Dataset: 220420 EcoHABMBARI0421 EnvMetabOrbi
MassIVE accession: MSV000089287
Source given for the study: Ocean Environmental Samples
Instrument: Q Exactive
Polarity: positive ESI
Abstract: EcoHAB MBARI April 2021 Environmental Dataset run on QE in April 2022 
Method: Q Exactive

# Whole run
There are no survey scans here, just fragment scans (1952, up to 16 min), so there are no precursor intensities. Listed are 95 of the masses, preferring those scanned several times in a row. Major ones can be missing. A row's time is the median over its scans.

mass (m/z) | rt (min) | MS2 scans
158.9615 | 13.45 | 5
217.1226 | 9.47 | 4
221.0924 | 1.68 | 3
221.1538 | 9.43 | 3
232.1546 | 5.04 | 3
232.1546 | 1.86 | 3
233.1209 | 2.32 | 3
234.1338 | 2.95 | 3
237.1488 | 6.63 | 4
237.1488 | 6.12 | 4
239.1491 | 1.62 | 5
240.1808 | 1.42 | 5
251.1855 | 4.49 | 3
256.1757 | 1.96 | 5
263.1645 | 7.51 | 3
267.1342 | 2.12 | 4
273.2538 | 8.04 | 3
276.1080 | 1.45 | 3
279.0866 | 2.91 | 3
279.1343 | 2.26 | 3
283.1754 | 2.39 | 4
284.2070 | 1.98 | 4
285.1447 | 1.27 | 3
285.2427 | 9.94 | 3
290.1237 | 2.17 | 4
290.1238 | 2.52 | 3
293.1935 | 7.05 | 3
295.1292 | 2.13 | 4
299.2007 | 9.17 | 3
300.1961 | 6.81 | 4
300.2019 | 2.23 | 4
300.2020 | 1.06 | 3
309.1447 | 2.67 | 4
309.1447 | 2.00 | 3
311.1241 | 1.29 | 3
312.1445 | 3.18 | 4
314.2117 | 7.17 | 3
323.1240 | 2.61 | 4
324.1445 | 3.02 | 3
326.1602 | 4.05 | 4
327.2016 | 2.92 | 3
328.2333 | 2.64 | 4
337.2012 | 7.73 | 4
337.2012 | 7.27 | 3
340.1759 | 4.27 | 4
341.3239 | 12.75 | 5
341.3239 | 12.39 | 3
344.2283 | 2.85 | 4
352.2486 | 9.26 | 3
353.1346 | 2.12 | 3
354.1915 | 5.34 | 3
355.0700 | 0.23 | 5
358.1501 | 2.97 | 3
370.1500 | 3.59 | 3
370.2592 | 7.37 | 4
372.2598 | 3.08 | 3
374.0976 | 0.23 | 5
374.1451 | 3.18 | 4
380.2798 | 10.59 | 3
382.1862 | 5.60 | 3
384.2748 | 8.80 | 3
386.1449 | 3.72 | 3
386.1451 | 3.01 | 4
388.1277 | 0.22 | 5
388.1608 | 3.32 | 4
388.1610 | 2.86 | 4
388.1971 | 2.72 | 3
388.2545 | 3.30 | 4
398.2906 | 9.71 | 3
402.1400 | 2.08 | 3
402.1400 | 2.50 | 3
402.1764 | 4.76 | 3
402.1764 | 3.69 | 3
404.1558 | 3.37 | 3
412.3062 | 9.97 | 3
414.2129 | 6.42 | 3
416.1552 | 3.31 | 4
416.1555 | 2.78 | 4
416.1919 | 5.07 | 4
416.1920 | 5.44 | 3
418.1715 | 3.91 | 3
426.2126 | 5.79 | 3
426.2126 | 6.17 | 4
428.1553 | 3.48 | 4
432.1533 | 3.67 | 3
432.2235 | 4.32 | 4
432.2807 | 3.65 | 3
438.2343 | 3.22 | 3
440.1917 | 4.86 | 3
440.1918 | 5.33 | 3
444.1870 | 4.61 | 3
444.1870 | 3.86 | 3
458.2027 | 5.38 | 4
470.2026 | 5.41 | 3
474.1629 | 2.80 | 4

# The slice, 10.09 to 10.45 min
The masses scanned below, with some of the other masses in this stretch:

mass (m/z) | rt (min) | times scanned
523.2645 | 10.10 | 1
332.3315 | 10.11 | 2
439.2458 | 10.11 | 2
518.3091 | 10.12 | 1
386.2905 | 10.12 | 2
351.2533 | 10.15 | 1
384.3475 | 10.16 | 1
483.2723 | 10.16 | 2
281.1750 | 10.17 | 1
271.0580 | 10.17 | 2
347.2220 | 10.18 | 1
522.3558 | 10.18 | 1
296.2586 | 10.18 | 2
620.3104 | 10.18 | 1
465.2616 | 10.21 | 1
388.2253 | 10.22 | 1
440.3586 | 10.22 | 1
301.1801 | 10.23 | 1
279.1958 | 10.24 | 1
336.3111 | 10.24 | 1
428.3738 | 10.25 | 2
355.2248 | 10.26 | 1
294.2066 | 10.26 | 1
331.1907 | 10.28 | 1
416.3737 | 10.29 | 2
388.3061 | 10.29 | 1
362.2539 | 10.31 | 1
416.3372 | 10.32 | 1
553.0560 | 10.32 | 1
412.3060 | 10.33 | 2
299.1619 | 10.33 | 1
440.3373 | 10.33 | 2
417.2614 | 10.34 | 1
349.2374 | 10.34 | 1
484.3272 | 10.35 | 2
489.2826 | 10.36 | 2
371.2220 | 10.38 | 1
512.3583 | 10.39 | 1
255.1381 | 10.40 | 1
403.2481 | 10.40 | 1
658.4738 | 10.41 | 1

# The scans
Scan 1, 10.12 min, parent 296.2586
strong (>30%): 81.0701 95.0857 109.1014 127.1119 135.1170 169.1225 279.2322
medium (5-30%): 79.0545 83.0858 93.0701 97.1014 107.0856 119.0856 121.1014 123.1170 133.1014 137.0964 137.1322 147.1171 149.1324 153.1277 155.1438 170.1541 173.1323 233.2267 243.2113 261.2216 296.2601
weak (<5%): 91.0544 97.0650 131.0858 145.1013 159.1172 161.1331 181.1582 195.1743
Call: Composition C18H34NO2+; not identified further. Estimated probability 0.98.
Annotated peaks:
  m/z 296.2601 C18H34NO2+ (precursor)
  m/z 279.2322 C18H31O2+ loss of NH3
  m/z 261.2216 C18H29O+ loss of H2O + NH3
  m/z 243.2113 C18H27+ loss of 2 H2O + NH3
  m/z 233.2267 C17H29+ loss of CH5NO2
  m/z 195.1743 C13H23O+
  m/z 181.1582 C12H21O+
  m/z 170.1541 C10H20NO+
  m/z 169.1225 C10H17O2+
  m/z 161.1331 C12H17+
  m/z 159.1172 C12H15+
  m/z 155.1438 C10H19O+
  m/z 153.1277 C10H17O+
  m/z 149.1324 C11H17+
  m/z 147.1171 C11H15+
  m/z 137.1322 C10H17+
  m/z 137.0964 C9H13O+
  m/z 135.1170 C10H15+
  m/z 133.1014 C10H13+
  m/z 131.0858 C10H11+
  m/z 127.1119 C8H15O+
  m/z 123.1170 C9H15+
  m/z 121.1014 C9H13+
  m/z 119.0856 C9H11+
  m/z 109.1014 C8H13+
  m/z 107.0856 C8H11+
  m/z 97.1014 C7H13+
  m/z 97.0650 C6H9O+
  m/z 95.0857 C7H11+
  m/z 93.0701 C7H9+
  m/z 91.0544 C7H7+
  m/z 83.0858 C6H11+
  m/z 81.0701 C6H9+
  m/z 79.0545 C6H7+

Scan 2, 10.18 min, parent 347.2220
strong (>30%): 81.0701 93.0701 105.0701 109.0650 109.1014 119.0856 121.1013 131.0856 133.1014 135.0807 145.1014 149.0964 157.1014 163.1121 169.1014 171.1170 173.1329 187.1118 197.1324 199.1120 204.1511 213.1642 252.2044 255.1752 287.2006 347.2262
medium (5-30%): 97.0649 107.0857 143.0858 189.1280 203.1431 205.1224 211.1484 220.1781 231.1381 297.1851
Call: Likely formula C21H30O4 ([M+H]+, ion C21H31O4+). Estimated probability 0.87.
Annotated peaks:
  m/z 347.2262 C21H31O4+ (precursor)
  m/z 297.1851 C20H25O2+
  m/z 287.2006 C19H27O2+ loss of C2H4O2
  m/z 255.1752 C18H23O+ loss of C3H8O3
  m/z 231.1381 C15H19O2+
  m/z 213.1642 C16H21+
  m/z 211.1484 C16H19+
  m/z 205.1224 C13H17O2+
  m/z 204.1511 C14H20O+•
  m/z 203.1431 C14H19O+
  m/z 199.1120 C14H15O+
  m/z 197.1324 C15H17+
  m/z 189.1280 C13H17O+
  m/z 187.1118 C13H15O+
  m/z 173.1329 C13H17+
  m/z 171.1170 C13H15+
  m/z 169.1014 C13H13+
  m/z 163.1121 C11H15O+
  m/z 157.1014 C12H13+
  m/z 149.0964 C10H13O+
  m/z 145.1014 C11H13+
  m/z 143.0858 C11H11+
  m/z 135.0807 C9H11O+
  m/z 133.1014 C10H13+
  m/z 131.0856 C10H11+
  m/z 121.1013 C9H13+
  m/z 119.0856 C9H11+
  m/z 109.1014 C8H13+
  m/z 109.0650 C7H9O+
  m/z 107.0857 C8H11+
  m/z 105.0701 C8H9+
  m/z 97.0649 C6H9O+
  m/z 93.0701 C7H9+
  m/z 81.0701 C6H9+

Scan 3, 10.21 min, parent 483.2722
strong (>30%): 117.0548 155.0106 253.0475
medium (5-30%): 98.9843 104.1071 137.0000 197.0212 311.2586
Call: [M+H]+ of LPG 16:1, C22H43O9P. Estimated probability 0.96.
Annotated peaks:
  m/z 311.2586 C19H35O3+
  m/z 253.0475 C8H14O7P+
  m/z 197.0212 C5H10O6P+
  m/z 155.0106 C3H8O5P+
  m/z 137.0000 C3H6O4P+
  m/z 117.0548 C5H9O3+
  m/z 98.9843 H4O4P+

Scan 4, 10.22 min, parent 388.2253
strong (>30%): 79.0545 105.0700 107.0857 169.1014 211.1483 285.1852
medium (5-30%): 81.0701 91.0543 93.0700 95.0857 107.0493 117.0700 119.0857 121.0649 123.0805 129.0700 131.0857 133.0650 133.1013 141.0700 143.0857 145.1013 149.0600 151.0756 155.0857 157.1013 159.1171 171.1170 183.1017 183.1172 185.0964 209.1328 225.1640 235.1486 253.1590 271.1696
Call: Small ions: 171.1170 C13H15+, 169.1014 C13H13+, 159.1171 C12H15+, 157.1013 C12H13+, 155.0857 C12H11+, 151.0756 C9H11O2+, 145.1013 C11H13+, 143.0857 C11H11+, 141.0700 C11H9+, 133.1013 C10H13+, 131.0857 C10H11+, 129.0700 C10H9+, 123.0805 C8H11O+, 121.0649 C8H9O+, 119.0857 C9H11+, 117.0700 C9H9+, 107.0857 C8H11+, 107.0493 C7H7O+, 105.0700 C8H9+, 95.0857 C7H11+, 93.0700 C7H9+, 91.0543 C7H7+, 81.0701 C6H9+, 79.0545 C6H7+. Possible markers: 91.0543 (benzyl or tropylium). Tentative formulas, best first: C19H35NO5P+, score 0.11.

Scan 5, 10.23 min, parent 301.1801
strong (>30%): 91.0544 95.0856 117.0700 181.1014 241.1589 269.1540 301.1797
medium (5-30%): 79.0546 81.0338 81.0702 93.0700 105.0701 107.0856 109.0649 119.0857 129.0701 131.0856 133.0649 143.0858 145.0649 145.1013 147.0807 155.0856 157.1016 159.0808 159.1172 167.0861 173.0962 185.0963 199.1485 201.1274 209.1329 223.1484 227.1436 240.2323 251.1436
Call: Composition C19H25O3+; not identified further. Estimated probability 1.00.
Annotated peaks:
  m/z 301.1797 C19H25O3+ (precursor)
  m/z 269.1540 C18H21O2+ loss of CH4O
  m/z 251.1436 C18H19O+
  m/z 241.1589 C17H21O+ loss of C2H4O2
  m/z 227.1436 C16H19O+ loss of C3H6O2
  m/z 223.1484 C17H19+ loss of C2H6O3
  m/z 209.1329 C16H17+ loss of C3H8O3
  m/z 201.1274 C14H17O+
  m/z 199.1485 C15H19+
  m/z 185.0963 C13H13O+
  m/z 181.1014 C14H13+
  m/z 173.0962 C12H13O+
  m/z 167.0861 C13H11+
  m/z 159.1172 C12H15+
  m/z 159.0808 C11H11O+
  m/z 157.1016 C12H13+
  m/z 155.0856 C12H11+
  m/z 147.0807 C10H11O+
  m/z 145.1013 C11H13+
  m/z 145.0649 C10H9O+
  m/z 143.0858 C11H11+
  m/z 133.0649 C9H9O+
  m/z 131.0856 C10H11+
  m/z 129.0701 C10H9+
  m/z 119.0857 C9H11+
  m/z 117.0700 C9H9+
  m/z 109.0649 C7H9O+
  m/z 107.0856 C8H11+
  m/z 105.0701 C8H9+
  m/z 95.0856 C7H11+
  m/z 93.0700 C7H9+
  m/z 91.0544 C7H7+
  m/z 81.0702 C6H9+
  m/z 81.0338 C5H5O+
  m/z 79.0546 C6H7+

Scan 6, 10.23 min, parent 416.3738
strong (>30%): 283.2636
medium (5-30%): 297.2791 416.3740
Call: Ion formula probably C24H50NO4+. Estimated probability 0.71.
Annotated peaks:
  m/z 416.3740 C24H50NO4+ (precursor)
  m/z 297.2791 C19H37O2+
  m/z 283.2636 C18H35O2+

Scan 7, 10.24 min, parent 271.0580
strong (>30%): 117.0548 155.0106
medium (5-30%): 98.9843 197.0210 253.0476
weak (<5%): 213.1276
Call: Tentative formulas, best first: C8H16O8P+, score 0.79; C13H12NaO5+, score 0.17. Top candidate: [M+H]+ of C8H15O8P. Under C8H16O8P+: peaks explained: 253.0476 C8H14O7P+, 197.0210 C5H10O6P+, 155.0106 C3H8O5P+, 117.0548 C5H9O3+, 98.9843 H4O4P+.

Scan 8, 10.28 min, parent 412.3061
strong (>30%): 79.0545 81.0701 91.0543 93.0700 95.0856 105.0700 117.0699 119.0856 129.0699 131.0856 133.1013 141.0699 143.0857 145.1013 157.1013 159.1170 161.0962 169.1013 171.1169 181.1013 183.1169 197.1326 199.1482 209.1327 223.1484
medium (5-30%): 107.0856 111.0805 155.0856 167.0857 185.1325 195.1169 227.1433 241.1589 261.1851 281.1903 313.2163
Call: Composition C23H42NO5+; not identified further. Estimated probability 0.97.
Annotated peaks:
  m/z 313.2163 C21H29O2+
  m/z 281.1903 C20H25O+
  m/z 223.1484 C17H19+
  m/z 209.1327 C16H17+
  m/z 199.1482 C15H19+
  m/z 197.1326 C15H17+
  m/z 195.1169 C15H15+
  m/z 185.1325 C14H17+
  m/z 183.1169 C14H15+
  m/z 181.1013 C14H13+
  m/z 171.1169 C13H15+
  m/z 169.1013 C13H13+
  m/z 167.0857 C13H11+
  m/z 161.0962 C11H13O+
  m/z 159.1170 C12H15+
  m/z 157.1013 C12H13+
  m/z 155.0856 C12H11+
  m/z 145.1013 C11H13+
  m/z 143.0857 C11H11+
  m/z 141.0699 C11H9+
  m/z 133.1013 C10H13+
  m/z 131.0856 C10H11+
  m/z 129.0699 C10H9+
  m/z 119.0856 C9H11+
  m/z 117.0699 C9H9+
  m/z 111.0805 C7H11O+
  m/z 107.0856 C8H11+
  m/z 105.0700 C8H9+
  m/z 95.0856 C7H11+
  m/z 93.0700 C7H9+
  m/z 91.0543 C7H7+
  m/z 81.0701 C6H9+
  m/z 79.0545 C6H7+

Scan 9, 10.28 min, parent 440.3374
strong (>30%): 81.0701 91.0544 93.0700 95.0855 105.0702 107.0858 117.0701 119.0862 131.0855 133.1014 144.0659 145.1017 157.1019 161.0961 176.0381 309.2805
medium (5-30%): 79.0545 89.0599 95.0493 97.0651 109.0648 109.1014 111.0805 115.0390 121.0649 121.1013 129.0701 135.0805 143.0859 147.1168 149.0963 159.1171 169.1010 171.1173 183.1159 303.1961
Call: Composition C25H46NO5+; not identified further. Estimated probability 0.98.
Annotated peaks:
  m/z 171.1173 C13H15+
  m/z 169.1010 C13H13+
  m/z 161.0961 C11H13O+
  m/z 159.1171 C12H15+
  m/z 157.1019 C12H13+
  m/z 149.0963 C10H13O+
  m/z 147.1168 C11H15+
  m/z 145.1017 C11H13+
  m/z 143.0859 C11H11+
  m/z 135.0805 C9H11O+
  m/z 133.1014 C10H13+
  m/z 131.0855 C10H11+
  m/z 129.0701 C10H9+
  m/z 121.1013 C9H13+
  m/z 121.0649 C8H9O+
  m/z 119.0862 C9H11+
  m/z 117.0701 C9H9+
  m/z 115.0390 C5H7O3+
  m/z 111.0805 C7H11O+
  m/z 109.1014 C8H13+
  m/z 109.0648 C7H9O+
  m/z 107.0858 C8H11+
  m/z 105.0702 C8H9+
  m/z 97.0651 C6H9O+
  m/z 95.0855 C7H11+
  m/z 95.0493 C6H7O+
  m/z 93.0700 C7H9+
  m/z 91.0544 C7H7+
  m/z 81.0701 C6H9+
  m/z 79.0545 C6H7+

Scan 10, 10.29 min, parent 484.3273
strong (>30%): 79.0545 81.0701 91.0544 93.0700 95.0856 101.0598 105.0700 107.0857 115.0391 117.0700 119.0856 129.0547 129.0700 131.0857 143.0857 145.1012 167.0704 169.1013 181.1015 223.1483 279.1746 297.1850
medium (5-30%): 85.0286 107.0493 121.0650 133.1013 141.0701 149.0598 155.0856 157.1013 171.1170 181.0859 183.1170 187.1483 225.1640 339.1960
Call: Ion formula probably C26H46NO7+. Estimated probability 0.51.
Annotated peaks:
  m/z 225.1640 C17H21+
  m/z 223.1483 C17H19+
  m/z 187.1483 C14H19+
  m/z 183.1170 C14H15+
  m/z 181.1015 C14H13+
  m/z 181.0859 C10H13O3+
  m/z 171.1170 C13H15+
  m/z 169.1013 C13H13+
  m/z 167.0704 C9H11O3+
  m/z 157.1013 C12H13+
  m/z 155.0856 C12H11+
  m/z 149.0598 C9H9O2+
  m/z 145.1012 C11H13+
  m/z 143.0857 C11H11+
  m/z 141.0701 C11H9+
  m/z 133.1013 C10H13+
  m/z 131.0857 C10H11+
  m/z 129.0700 C10H9+
  m/z 129.0547 C6H9O3+
  m/z 121.0650 C8H9O+
  m/z 119.0856 C9H11+
  m/z 117.0700 C9H9+
  m/z 115.0391 C5H7O3+
  m/z 107.0857 C8H11+
  m/z 107.0493 C7H7O+
  m/z 105.0700 C8H9+
  m/z 101.0598 C5H9O2+
  m/z 95.0856 C7H11+
  m/z 93.0700 C7H9+
  m/z 91.0544 C7H7+
  m/z 85.0286 C4H5O2+
  m/z 81.0701 C6H9+
  m/z 79.0545 C6H7+

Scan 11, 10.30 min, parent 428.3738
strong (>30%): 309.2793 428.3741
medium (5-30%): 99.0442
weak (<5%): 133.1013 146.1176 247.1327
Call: Likely formula C25H50NO4 ([M]+, ion C25H50NO4+). Estimated probability 0.83.
Annotated peaks:
  m/z 428.3741 C25H50NO4+ (precursor)
  m/z 309.2793 C20H37O2+
  m/z 146.1176 C7H16NO2+
  m/z 133.1013 C10H13+
  m/z 99.0442 C5H7O2+

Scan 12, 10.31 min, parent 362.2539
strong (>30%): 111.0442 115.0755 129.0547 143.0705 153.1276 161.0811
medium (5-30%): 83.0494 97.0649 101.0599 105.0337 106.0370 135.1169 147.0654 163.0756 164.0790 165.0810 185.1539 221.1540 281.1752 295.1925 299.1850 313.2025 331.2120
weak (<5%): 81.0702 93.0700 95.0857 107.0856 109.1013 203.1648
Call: Likely formula C18H32O6 ([M+NH4]+, ion C18H36NO6+). Estimated probability 0.99. Class: Fatty Acyls.
Annotated peaks:
  m/z 331.2120 C17H31O6+ loss of CH5N
  m/z 299.1850 C16H27O5+
  m/z 281.1752 C16H25O4+
  m/z 203.1648 C11H23O3+
  m/z 185.1539 C11H21O2+
  m/z 163.0756 C10H11O2+
  m/z 161.0811 C7H13O4+
  m/z 153.1276 C10H17O+
  m/z 147.0654 C6H11O4+
  m/z 143.0705 C7H11O3+
  m/z 135.1169 C10H15+
  m/z 129.0547 C6H9O3+
  m/z 115.0755 C6H11O2+
  m/z 111.0442 C6H7O2+
  m/z 107.0856 C8H11+
  m/z 105.0337 C7H5O+
  m/z 101.0599 C5H9O2+
  m/z 97.0649 C6H9O+
  m/z 95.0857 C7H11+
  m/z 93.0700 C7H9+
  m/z 83.0494 C5H7O+

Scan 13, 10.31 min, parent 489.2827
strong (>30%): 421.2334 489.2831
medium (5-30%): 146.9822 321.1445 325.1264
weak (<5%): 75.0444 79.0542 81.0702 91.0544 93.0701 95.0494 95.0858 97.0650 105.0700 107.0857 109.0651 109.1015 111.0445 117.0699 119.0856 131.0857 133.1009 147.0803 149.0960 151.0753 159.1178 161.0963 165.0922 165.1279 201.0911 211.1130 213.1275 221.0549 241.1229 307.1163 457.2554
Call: Ion formula probably C26H42NaO7+.

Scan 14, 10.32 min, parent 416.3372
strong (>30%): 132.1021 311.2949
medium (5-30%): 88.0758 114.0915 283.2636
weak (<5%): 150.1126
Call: Ion formula probably C23H46NO5+. Estimated probability 0.63.
Annotated peaks:
  m/z 311.2949 C20H39O2+
  m/z 283.2636 C18H35O2+
  m/z 150.1126 C6H16NO3+
  m/z 132.1021 C6H14NO2+
  m/z 114.0915 C6H12NO+
  m/z 88.0758 C4H10NO+

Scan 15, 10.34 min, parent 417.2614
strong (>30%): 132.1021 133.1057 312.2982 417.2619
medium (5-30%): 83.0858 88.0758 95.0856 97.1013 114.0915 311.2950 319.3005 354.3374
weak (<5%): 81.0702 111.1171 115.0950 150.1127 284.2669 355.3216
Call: Composition C23H38NaO5+; not identified further. Another ion of the same compound would help confirm this.

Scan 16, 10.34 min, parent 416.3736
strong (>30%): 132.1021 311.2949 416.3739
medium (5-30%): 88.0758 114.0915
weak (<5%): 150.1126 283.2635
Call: Composition C24H50NO4+; not identified further. Estimated probability 1.00. Class: Fatty Acyls.
Annotated peaks:
  m/z 416.3739 C24H50NO4+ (precursor)
  m/z 311.2949 C20H39O2+
  m/z 150.1126 C6H16NO3+
  m/z 132.1021 C6H14NO2+
  m/z 114.0915 C6H12NO+
  m/z 88.0758 C4H10NO+

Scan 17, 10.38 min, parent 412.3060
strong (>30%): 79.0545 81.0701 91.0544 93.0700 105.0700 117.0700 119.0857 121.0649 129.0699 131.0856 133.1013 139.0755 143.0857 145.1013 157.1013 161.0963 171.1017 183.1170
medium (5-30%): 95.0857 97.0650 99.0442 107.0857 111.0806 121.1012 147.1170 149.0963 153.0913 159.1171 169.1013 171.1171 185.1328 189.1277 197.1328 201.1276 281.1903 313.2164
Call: Composition C23H42NO5+; not identified further. Estimated probability 0.97.
Annotated peaks:
  m/z 313.2164 C21H29O2+
  m/z 281.1903 C20H25O+
  m/z 201.1276 C14H17O+
  m/z 197.1328 C15H17+
  m/z 189.1277 C13H17O+
  m/z 185.1328 C14H17+
  m/z 183.1170 C14H15+
  m/z 171.1171 C13H15+
  m/z 171.1017 C9H15O3+
  m/z 169.1013 C13H13+
  m/z 161.0963 C11H13O+
  m/z 159.1171 C12H15+
  m/z 157.1013 C12H13+
  m/z 153.0913 C9H13O2+
  m/z 149.0963 C10H13O+
  m/z 147.1170 C11H15+
  m/z 145.1013 C11H13+
  m/z 143.0857 C11H11+
  m/z 139.0755 C8H11O2+
  m/z 133.1013 C10H13+
  m/z 131.0856 C10H11+
  m/z 129.0699 C10H9+
  m/z 121.1012 C9H13+
  m/z 121.0649 C8H9O+
  m/z 119.0857 C9H11+
  m/z 117.0700 C9H9+
  m/z 111.0806 C7H11O+
  m/z 107.0857 C8H11+
  m/z 105.0700 C8H9+
  m/z 99.0442 C5H7O2+
  m/z 97.0650 C6H9O+
  m/z 95.0857 C7H11+
  m/z 93.0700 C7H9+
  m/z 91.0544 C7H7+
  m/z 81.0701 C6H9+
  m/z 79.0545 C6H7+

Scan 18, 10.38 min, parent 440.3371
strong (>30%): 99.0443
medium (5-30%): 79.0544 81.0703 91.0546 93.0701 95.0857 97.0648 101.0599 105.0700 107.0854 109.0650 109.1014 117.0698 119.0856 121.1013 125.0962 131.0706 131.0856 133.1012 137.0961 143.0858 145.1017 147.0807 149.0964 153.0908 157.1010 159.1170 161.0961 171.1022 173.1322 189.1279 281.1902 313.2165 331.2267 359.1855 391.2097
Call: Likely formula C25H42O5 ([M+NH4]+, ion C25H46NO5+). Estimated probability 0.84.
Annotated peaks:
  m/z 189.1279 C13H17O+
  m/z 173.1322 C13H17+
  m/z 171.1022 C9H15O3+
  m/z 161.0961 C11H13O+
  m/z 159.1170 C12H15+
  m/z 157.1010 C12H13+
  m/z 153.0908 C9H13O2+
  m/z 149.0964 C10H13O+
  m/z 147.0807 C10H11O+
  m/z 145.1017 C11H13+
  m/z 143.0858 C11H11+
  m/z 137.0961 C9H13O+
  m/z 133.1012 C10H13+
  m/z 131.0856 C10H11+
  m/z 131.0706 C6H11O3+
  m/z 125.0962 C8H13O+
  m/z 121.1013 C9H13+
  m/z 119.0856 C9H11+
  m/z 117.0698 C9H9+
  m/z 109.1014 C8H13+
  m/z 109.0650 C7H9O+
  m/z 107.0854 C8H11+
  m/z 105.0700 C8H9+
  m/z 101.0599 C5H9O2+
  m/z 99.0443 C5H7O2+
  m/z 97.0648 C6H9O+
  m/z 95.0857 C7H11+
  m/z 93.0701 C7H9+
  m/z 91.0546 C7H7+
  m/z 81.0703 C6H9+
  m/z 79.0544 C6H7+

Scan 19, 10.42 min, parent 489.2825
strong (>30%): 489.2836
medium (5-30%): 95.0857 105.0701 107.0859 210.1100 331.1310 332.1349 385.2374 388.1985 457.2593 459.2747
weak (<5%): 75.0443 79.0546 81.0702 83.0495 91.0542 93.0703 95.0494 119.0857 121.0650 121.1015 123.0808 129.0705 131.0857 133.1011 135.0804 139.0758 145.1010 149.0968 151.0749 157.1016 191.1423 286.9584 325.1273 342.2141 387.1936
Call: Small ions: 157.1016 C12H13+, 145.1010 C11H13+, 139.0758 C8H11O2+, 135.0804 C9H11O+, 133.1011 C10H13+, 131.0857 C10H11+, 129.0705 C10H9+, 123.0808 C8H11O+, 121.1015 C9H13+, 121.0650 C8H9O+, 119.0857 C9H11+, 107.0859 C8H11+, 105.0701 C8H9+, 95.0857 C7H11+, 95.0494 C6H7O+, 93.0703 C7H9+, 91.0542 C7H7+, 83.0495 C5H7O+, 81.0702 C6H9+, 79.0546 C6H7+, 75.0443 C3H7O2+. Possible markers: 91.0542 (benzyl or tropylium).

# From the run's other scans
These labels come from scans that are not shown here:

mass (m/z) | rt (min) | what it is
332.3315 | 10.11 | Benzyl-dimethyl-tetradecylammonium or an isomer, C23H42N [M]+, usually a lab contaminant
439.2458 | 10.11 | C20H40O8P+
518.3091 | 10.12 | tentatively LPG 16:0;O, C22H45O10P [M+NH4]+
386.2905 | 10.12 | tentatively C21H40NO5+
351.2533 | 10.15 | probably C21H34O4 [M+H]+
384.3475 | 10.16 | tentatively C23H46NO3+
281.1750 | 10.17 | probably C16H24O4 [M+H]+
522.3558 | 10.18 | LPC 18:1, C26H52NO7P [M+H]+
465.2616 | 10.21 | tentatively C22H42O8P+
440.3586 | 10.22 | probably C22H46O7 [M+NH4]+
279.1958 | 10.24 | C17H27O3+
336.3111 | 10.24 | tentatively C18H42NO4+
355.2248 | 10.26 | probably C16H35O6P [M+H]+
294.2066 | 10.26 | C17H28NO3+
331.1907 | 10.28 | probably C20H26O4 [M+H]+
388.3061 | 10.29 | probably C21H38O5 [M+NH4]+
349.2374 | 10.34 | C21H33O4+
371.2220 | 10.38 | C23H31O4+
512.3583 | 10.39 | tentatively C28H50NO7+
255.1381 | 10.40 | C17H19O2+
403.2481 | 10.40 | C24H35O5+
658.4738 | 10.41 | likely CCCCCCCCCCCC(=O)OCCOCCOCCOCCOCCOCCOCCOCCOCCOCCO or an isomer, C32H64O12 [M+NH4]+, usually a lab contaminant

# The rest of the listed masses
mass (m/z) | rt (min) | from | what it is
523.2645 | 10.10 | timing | probably [M+Na]+ of the molecule that gives 518.3091 (tentatively LPG 16:0;O)
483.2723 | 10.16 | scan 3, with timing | LPG 16:1, C22H43O9P [M+H]+, though it may just be [M+H-H2O]+ of the molecule that gives 518.3091 (tentatively LPG 16:0;O)
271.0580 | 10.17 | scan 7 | unknown
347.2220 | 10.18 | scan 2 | probably C21H30O4 [M+H]+
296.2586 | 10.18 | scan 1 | C18H34NO2+
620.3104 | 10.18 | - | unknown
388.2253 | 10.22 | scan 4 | unknown
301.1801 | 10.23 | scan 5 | C19H25O3+
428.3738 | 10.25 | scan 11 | probably C25H50NO4 [M]+
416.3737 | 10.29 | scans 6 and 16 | tentatively C24H50NO4+
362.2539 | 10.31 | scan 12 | probably C18H32O6 [M+NH4]+
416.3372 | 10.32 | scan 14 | tentatively C23H46NO5+
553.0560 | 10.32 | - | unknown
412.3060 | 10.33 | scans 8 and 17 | C23H42NO5+
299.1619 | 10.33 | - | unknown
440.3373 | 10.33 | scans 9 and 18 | probably C25H42O5 [M+NH4]+
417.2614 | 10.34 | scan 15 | probably C23H38NaO5+
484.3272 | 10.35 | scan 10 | tentatively C26H46NO7+
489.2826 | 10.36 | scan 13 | tentatively C26H42NaO7+

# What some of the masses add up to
- At 10.12 min, 2 masses probably come from one molecule, tentatively LPG 16:0;O (C22H45O10P): 518.3091 [M+NH4]+ and 523.2645 [M+Na]+.